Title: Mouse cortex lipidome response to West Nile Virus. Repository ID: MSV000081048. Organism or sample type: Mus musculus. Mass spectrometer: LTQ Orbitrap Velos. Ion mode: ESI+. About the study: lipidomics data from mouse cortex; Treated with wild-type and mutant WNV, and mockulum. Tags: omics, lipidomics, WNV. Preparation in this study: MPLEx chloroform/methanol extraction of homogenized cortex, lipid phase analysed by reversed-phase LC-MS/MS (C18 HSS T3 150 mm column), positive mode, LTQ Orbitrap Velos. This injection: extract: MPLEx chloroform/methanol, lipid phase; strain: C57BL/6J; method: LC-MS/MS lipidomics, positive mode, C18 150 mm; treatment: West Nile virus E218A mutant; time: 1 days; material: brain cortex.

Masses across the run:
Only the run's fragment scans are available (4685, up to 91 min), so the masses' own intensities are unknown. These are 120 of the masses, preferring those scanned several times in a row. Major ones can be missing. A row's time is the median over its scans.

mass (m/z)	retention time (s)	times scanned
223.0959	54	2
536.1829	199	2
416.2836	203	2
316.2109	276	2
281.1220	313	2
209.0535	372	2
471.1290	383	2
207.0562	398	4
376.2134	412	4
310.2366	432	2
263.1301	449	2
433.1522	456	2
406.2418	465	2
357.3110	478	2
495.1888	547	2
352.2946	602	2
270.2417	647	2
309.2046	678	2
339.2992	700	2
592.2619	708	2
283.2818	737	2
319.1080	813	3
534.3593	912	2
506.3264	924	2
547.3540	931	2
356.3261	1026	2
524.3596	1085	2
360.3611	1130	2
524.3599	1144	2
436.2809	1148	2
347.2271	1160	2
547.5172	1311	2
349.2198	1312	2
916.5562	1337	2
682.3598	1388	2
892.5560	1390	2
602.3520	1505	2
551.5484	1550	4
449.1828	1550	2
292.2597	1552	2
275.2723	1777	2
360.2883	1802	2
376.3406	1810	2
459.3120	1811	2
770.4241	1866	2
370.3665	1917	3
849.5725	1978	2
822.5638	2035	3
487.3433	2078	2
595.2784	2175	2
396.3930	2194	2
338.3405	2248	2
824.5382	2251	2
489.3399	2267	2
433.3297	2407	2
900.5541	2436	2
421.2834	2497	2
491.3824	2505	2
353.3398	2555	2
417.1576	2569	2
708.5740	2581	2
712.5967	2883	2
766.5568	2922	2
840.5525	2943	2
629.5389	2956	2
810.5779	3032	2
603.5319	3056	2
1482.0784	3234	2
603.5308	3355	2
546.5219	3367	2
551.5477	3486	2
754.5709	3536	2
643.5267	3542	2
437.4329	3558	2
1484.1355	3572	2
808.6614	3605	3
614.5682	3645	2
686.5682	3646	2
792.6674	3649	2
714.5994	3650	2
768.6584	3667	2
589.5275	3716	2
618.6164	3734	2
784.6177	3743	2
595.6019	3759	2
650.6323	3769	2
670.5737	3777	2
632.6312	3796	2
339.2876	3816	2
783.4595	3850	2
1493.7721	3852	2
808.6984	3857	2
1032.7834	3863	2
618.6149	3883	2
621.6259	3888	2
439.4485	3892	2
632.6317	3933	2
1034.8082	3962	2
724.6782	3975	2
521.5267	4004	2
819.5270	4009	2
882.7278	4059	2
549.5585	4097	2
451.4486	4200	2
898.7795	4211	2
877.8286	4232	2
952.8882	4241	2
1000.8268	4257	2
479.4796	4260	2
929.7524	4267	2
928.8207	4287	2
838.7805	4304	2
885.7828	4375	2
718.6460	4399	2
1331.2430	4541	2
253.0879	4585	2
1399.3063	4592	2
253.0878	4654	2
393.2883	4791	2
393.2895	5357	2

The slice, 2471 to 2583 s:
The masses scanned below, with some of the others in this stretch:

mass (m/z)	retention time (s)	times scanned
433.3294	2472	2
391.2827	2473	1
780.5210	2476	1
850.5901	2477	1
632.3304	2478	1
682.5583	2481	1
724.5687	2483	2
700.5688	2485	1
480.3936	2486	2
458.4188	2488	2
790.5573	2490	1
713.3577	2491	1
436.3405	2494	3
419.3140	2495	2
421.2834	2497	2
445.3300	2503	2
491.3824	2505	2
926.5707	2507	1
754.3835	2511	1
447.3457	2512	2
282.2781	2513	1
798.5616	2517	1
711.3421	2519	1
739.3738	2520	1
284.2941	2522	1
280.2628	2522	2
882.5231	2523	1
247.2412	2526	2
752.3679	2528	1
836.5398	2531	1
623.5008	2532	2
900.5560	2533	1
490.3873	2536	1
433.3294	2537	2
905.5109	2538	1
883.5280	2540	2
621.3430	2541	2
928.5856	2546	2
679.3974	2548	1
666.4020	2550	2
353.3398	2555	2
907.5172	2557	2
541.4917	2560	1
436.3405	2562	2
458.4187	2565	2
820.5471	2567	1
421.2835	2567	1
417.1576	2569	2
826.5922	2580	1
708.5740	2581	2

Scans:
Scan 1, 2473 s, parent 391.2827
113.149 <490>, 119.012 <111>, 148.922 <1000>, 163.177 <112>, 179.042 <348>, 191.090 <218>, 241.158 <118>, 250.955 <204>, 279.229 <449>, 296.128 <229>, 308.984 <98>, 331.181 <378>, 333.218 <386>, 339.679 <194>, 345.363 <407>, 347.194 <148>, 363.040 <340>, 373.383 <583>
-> Ion formula probably C24H39O4+. This scan alone may not settle the call. Much of the strong signal is not assigned to this ion.

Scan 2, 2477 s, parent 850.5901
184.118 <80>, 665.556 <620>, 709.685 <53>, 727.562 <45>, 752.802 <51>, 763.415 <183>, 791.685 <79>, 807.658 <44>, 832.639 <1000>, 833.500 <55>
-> Ion formula probably C48H85NO9P+. This scan alone may not settle the call.

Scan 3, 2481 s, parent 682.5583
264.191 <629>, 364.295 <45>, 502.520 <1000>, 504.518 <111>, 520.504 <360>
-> Reads as inorganic or metal-containing ion. This scan alone may not settle the call. Estimated probability 0.78.

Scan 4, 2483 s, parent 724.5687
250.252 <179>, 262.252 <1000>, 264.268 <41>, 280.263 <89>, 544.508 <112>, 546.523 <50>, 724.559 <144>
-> A weak lead: HexCer 36:3;O2, C42H77NO8, [M+H]+. Estimated probability 0.69.
Peak assignments: 546.523: C36H68NO2+ | 544.508: C36H66NO2+ | 280.263: C18H34NO+ | 264.268: C18H34N+ | 262.252: C18H32N+ | 250.252: C17H32N+

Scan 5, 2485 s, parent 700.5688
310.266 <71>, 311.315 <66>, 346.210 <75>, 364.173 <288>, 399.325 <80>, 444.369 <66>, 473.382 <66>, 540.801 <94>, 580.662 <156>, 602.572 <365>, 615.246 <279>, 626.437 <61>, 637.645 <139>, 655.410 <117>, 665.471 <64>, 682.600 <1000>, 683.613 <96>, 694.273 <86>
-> Ion formula probably C40H78NO8+.

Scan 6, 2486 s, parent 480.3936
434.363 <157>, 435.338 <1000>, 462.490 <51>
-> Neutral losses: C2H7N to 435.338. Ranked ion formulas (unconfirmed): C31H50N3O+ 0.17. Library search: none.

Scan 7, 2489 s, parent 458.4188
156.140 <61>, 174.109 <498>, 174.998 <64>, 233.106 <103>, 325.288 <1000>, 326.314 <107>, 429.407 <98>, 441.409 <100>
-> Ion formula C27H56NO4+; adduct and structure open. This scan alone may not settle the call. Much of the strong signal is not assigned to this ion.

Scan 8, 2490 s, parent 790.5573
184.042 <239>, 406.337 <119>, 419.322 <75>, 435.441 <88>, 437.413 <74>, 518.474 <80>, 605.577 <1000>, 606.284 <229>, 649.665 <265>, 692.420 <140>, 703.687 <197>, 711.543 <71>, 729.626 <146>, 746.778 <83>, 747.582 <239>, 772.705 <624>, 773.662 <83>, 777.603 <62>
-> Ion formula probably C42H81NO10P+. This scan alone may not settle the call.

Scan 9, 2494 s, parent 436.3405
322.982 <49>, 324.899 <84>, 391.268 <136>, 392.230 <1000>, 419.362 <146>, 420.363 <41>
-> Ion formula probably C26H46NO4+. This scan alone may not settle the call. Much of the strong signal is not assigned to this ion.

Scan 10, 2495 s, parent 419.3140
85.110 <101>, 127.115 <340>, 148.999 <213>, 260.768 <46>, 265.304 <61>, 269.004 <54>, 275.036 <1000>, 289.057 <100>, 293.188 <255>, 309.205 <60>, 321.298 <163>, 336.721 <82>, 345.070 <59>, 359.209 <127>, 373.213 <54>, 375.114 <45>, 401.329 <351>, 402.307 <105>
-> Ion formula probably C26H43O4+. Much of the strong signal is not assigned to this ion.

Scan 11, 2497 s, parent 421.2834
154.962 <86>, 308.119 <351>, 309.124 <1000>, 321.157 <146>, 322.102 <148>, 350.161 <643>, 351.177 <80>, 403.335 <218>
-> Ion formula C27H37N2O2+; adduct and structure open. This scan alone may not settle the call.

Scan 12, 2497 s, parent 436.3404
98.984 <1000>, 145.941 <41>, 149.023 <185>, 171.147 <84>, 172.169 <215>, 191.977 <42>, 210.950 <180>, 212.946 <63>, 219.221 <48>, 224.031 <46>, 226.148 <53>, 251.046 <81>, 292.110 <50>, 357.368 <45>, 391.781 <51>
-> Ion formula probably C26H46NO4+. This scan alone may not settle the call.

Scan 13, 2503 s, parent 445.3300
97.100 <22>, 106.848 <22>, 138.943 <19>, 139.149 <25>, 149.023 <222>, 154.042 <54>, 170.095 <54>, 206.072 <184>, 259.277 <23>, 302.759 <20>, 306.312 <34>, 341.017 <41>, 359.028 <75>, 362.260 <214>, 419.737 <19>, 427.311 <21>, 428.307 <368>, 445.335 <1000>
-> Fragments with one fitting formula: 170.095 C12H12N+, 139.149 C10H19+. Formula: undetermined. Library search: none.

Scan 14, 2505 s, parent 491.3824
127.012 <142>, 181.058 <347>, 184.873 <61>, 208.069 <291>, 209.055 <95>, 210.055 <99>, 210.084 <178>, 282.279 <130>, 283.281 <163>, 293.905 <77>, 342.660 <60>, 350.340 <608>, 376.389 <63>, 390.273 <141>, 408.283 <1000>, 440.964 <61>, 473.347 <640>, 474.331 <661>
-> Ion formula probably C29H51N2O4+. This scan alone may not settle the call.

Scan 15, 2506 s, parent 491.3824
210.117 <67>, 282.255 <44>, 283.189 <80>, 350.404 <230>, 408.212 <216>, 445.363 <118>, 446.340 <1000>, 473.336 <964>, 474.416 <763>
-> Ion formula probably C29H51N2O4+. This scan alone may not settle the call. Much of the strong signal is not assigned to this ion.

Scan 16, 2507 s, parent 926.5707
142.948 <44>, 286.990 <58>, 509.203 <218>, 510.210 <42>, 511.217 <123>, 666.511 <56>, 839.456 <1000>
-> Ion formula probably C49H85NO13P+. Another ion of the same compound would help confirm this.

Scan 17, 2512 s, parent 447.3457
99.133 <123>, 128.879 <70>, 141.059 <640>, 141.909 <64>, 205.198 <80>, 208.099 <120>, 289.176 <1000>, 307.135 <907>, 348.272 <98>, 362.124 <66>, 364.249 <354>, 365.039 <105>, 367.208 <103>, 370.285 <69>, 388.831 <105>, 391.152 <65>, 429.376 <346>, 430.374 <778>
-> Ion formula probably C28H47O4+. This scan alone may not settle the call. Much of the strong signal is not assigned to this ion.

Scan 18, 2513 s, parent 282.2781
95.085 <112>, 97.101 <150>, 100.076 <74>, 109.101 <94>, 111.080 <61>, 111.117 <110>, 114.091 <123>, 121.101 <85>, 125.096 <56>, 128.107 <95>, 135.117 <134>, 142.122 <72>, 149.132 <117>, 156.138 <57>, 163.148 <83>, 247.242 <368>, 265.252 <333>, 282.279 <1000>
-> A weak lead: FA 18:1 amide, C18H35NO, [M+H]+. Estimated probability 0.53.
Peak assignments: 282.279: precursor | 265.252: C18H33O+ (loss of NH3) | 247.242: C18H31+ (loss of H2O + NH3) | 156.138: C9H18NO+ | 149.132: C11H17+ | 142.122: C8H16NO+ | 135.117: C10H15+ | 128.107: C7H14NO+ | 125.096: C8H13O+ | 121.101: C9H13+ | 114.091: C6H12NO+ | 111.117: C8H15+ | 111.080: C7H11O+ | 109.101: C8H13+ | 100.076: C5H10NO+ | 97.101: C7H13+ | 95.085: C7H11+

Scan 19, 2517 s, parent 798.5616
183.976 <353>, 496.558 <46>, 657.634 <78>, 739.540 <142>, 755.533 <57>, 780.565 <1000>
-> Ion formula probably C44H81NO9P+. This scan alone may not settle the call. Much of the strong signal is not assigned to this ion.

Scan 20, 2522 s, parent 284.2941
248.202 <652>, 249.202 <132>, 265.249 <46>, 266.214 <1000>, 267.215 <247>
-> Ion formula probably C18H38NO+. This scan alone may not settle the call. Much of the strong signal is not assigned to this ion.

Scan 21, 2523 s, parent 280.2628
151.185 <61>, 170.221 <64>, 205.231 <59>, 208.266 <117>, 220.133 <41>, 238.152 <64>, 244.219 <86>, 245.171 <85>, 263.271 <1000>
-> Ion formula C18H34NO+; adduct and structure open. This scan alone may not settle the call. Much of the strong signal is not assigned to this ion.

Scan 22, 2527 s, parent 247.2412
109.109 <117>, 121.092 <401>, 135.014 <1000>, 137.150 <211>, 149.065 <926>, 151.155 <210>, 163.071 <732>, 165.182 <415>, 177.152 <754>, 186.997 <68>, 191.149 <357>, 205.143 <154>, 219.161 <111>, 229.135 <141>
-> Ion formula C18H31+; adduct and structure open. This scan alone may not settle the call. Much of the strong signal is not assigned to this ion.

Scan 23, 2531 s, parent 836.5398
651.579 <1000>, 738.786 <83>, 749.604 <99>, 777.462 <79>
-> Ion formula probably C46H79NO10P+. This scan alone may not settle the call.

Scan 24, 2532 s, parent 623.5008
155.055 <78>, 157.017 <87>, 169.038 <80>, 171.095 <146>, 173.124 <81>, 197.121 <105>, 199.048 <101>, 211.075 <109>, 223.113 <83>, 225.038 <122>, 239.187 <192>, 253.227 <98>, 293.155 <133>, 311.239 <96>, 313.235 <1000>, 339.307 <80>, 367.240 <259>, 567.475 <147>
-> Ion formula C41H67O4+; adduct and structure open. This scan alone may not settle the call.

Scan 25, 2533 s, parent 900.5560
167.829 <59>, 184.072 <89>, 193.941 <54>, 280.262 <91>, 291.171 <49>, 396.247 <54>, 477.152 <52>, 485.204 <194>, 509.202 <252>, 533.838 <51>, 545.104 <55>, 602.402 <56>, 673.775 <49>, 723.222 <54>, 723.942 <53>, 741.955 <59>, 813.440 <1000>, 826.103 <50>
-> Ion formula C47H83NO13P+; adduct and structure open. Another ion of the same compound would help confirm this.

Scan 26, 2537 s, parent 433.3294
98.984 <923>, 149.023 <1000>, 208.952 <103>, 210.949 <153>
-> Ion formula probably C27H45O4+. Much of the strong signal is not assigned to this ion.

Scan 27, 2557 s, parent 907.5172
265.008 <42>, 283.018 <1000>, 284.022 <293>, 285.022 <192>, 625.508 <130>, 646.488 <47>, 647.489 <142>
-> A weak lead: PI 38:6, C47H79O13P, [M+Na]+. The selected precursor is its M+2 isotope peak. Estimated probability 0.56.

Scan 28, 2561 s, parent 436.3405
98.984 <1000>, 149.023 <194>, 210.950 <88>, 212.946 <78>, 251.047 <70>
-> Ion formula probably C26H46NO4+. Much of the strong signal is not assigned to this ion.

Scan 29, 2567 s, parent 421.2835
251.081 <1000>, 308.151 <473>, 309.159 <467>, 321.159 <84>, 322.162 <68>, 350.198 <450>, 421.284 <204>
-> Likely formula C27H36N2O2 ([M+H]+, ion C27H37N2O2+). Estimated probability 1.00.
Structure candidates for C27H36N2O2 [M+H]+, most likely first: CCCCCCCCNc1ccc(NCCCCC)c2c1C(=O)c1ccccc1C2=O (in silico) (14%) | 1-(2-ethylhexylamino)-4-(pentylamino)anthracene-9,10-dione, CCCCCNc1ccc(NCC(CC)CCCC)c2c1C(=O)c1ccccc1C2=O (6%) | CCCCC(CC)CNc1ccc(NCCC(C)C)c2c1C(=O)c1ccccc1C2=O (4%) | something else (76%)
Peak assignments: 421.284: precursor | 350.198: C22H26N2O2+• | 321.159: C20H21N2O2+ | 309.159: C19H21N2O2+ | 308.151: C19H20N2O2+• | 251.081: C15H11N2O2+

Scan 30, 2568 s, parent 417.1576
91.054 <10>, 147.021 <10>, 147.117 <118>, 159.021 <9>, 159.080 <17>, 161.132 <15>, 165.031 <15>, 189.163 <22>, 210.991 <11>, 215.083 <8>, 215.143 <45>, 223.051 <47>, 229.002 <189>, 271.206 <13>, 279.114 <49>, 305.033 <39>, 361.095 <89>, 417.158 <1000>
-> Tentatively CC(C)(C)c1ccc(OP2OCC3(COP(O)OC3)CO2)c(C(C)(C)C)c1 or a related isomer (C19H30O6P2, [M+H]+). Estimated probability 0.51.
Structure candidates for C19H30O6P2 [M+H]+, most likely first: CC(C)(C)c1ccc(OP2OCC3(COP(O)OC3)CO2)c(C(C)(C)C)c1 (35%) | something else (65%)
Peak assignments: 417.158: precursor | 361.095: C15H23O6P2+ (loss of C4H8) | 305.033: C11H15O6P2+ | 279.114: C15H20O3P+ | 229.002: C5H11O6P2+ | 223.051: C11H12O3P+ | 215.143: C15H19O+ | 215.083: C10H16O3P+ | 210.991: C5H9O5P2+ | 189.163: C14H21+ | 161.132: C12H17+ | 159.080: C11H11O+ | 159.021: C6H8O3P+ | 147.117: C11H15+ | 147.021: C5H8O3P+ | 91.054: C7H7+

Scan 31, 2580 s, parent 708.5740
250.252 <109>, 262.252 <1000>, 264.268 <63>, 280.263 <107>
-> Likely the lipid HexCer 36:2;O2 (C42H79NO8, [M+H-H2O]+). Estimated probability 0.76.
Peak assignments: 280.263: C18H34NO+ | 264.268: C18H34N+ | 262.252: C18H32N+ | 250.252: C17H32N+

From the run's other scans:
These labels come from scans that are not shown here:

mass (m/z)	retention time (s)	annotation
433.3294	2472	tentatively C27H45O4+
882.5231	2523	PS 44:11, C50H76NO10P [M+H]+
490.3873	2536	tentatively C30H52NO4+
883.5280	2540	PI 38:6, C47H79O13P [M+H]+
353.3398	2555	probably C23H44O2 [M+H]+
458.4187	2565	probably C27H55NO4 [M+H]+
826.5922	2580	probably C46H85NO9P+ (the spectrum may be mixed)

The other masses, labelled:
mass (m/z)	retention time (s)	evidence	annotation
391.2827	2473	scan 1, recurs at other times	tentatively C24H39O4+ (the spectrum may be mixed) (perhaps background, or a peak's tail)
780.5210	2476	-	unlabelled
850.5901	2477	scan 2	tentatively C48H85NO9P+
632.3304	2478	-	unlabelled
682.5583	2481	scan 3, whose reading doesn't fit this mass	unlabelled
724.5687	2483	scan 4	tentatively HexCer 36:3;O2, C42H77NO8 [M+H]+
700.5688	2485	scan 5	tentatively C40H78NO8+
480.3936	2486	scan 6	unlabelled
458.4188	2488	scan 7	probably C27H56NO4+ (the spectrum may be mixed)
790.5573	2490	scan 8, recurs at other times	tentatively C42H81NO10P+ (perhaps background, or a peak's tail)
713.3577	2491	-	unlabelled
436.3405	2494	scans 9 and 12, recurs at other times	tentatively C26H46NO4+ (the spectrum may be mixed) (perhaps background, or a peak's tail)
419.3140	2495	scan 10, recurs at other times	tentatively C26H43O4+ (the spectrum may be mixed) (perhaps background, or a peak's tail)
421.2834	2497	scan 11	probably C27H37N2O2+
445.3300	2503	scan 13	unlabelled
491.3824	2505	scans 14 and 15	tentatively C29H51N2O4+
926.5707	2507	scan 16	tentatively C49H85NO13P+
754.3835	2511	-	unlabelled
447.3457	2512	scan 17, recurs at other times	tentatively C28H47O4+ (the spectrum may be mixed) (perhaps background, or a peak's tail)
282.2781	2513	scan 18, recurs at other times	tentatively FA 18:1 amide, C18H35NO [M+H]+, usually a lab contaminant (perhaps background, or a peak's tail)
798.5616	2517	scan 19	tentatively C44H81NO9P+ (the spectrum may be mixed)
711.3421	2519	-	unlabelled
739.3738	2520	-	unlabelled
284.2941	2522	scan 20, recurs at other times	tentatively C18H38NO+ (the spectrum may be mixed) (perhaps background, or a peak's tail)
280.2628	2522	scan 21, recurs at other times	probably C18H34NO+ (the spectrum may be mixed) (perhaps background, or a peak's tail)
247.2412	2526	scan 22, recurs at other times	probably C18H31+ (the spectrum may be mixed) (perhaps background, or a peak's tail)
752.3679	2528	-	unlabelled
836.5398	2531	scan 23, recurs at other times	tentatively C46H79NO10P+ (perhaps background, or a peak's tail)
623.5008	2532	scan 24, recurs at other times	probably C41H67O4+ (perhaps background, or a peak's tail)
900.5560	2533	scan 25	probably C47H83NO13P+
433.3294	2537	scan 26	tentatively C27H45O4+ (the spectrum may be mixed)
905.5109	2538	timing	probably [M+Na]+ of the molecule that gives 883.5280 (PI 38:6)
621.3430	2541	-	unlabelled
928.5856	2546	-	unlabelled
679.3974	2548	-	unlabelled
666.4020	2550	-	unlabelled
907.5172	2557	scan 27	perhaps an isotope peak of C47H79NaO13P+
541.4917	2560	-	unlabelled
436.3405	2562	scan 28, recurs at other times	tentatively C26H46NO4+ (the spectrum may be mixed) (perhaps background, or a peak's tail)
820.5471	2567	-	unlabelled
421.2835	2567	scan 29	probably C27H36N2O2 [M+H]+
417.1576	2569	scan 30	tentatively CC(C)(C)c1ccc(OP2OCC3(COP(O)OC3)CO2)c(C(C)(C)C)c1 or an isomer, C19H30O6P2 [M+H]+, usually a lab contaminant
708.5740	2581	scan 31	likely HexCer 36:2;O2, C42H79NO8 [M+H-H2O]+

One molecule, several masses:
- At 2540 s, 2 masses probably come from one molecule, PI 38:6 (C47H79O13P): 883.5280 [M+H]+ and 905.5109 [M+Na]+.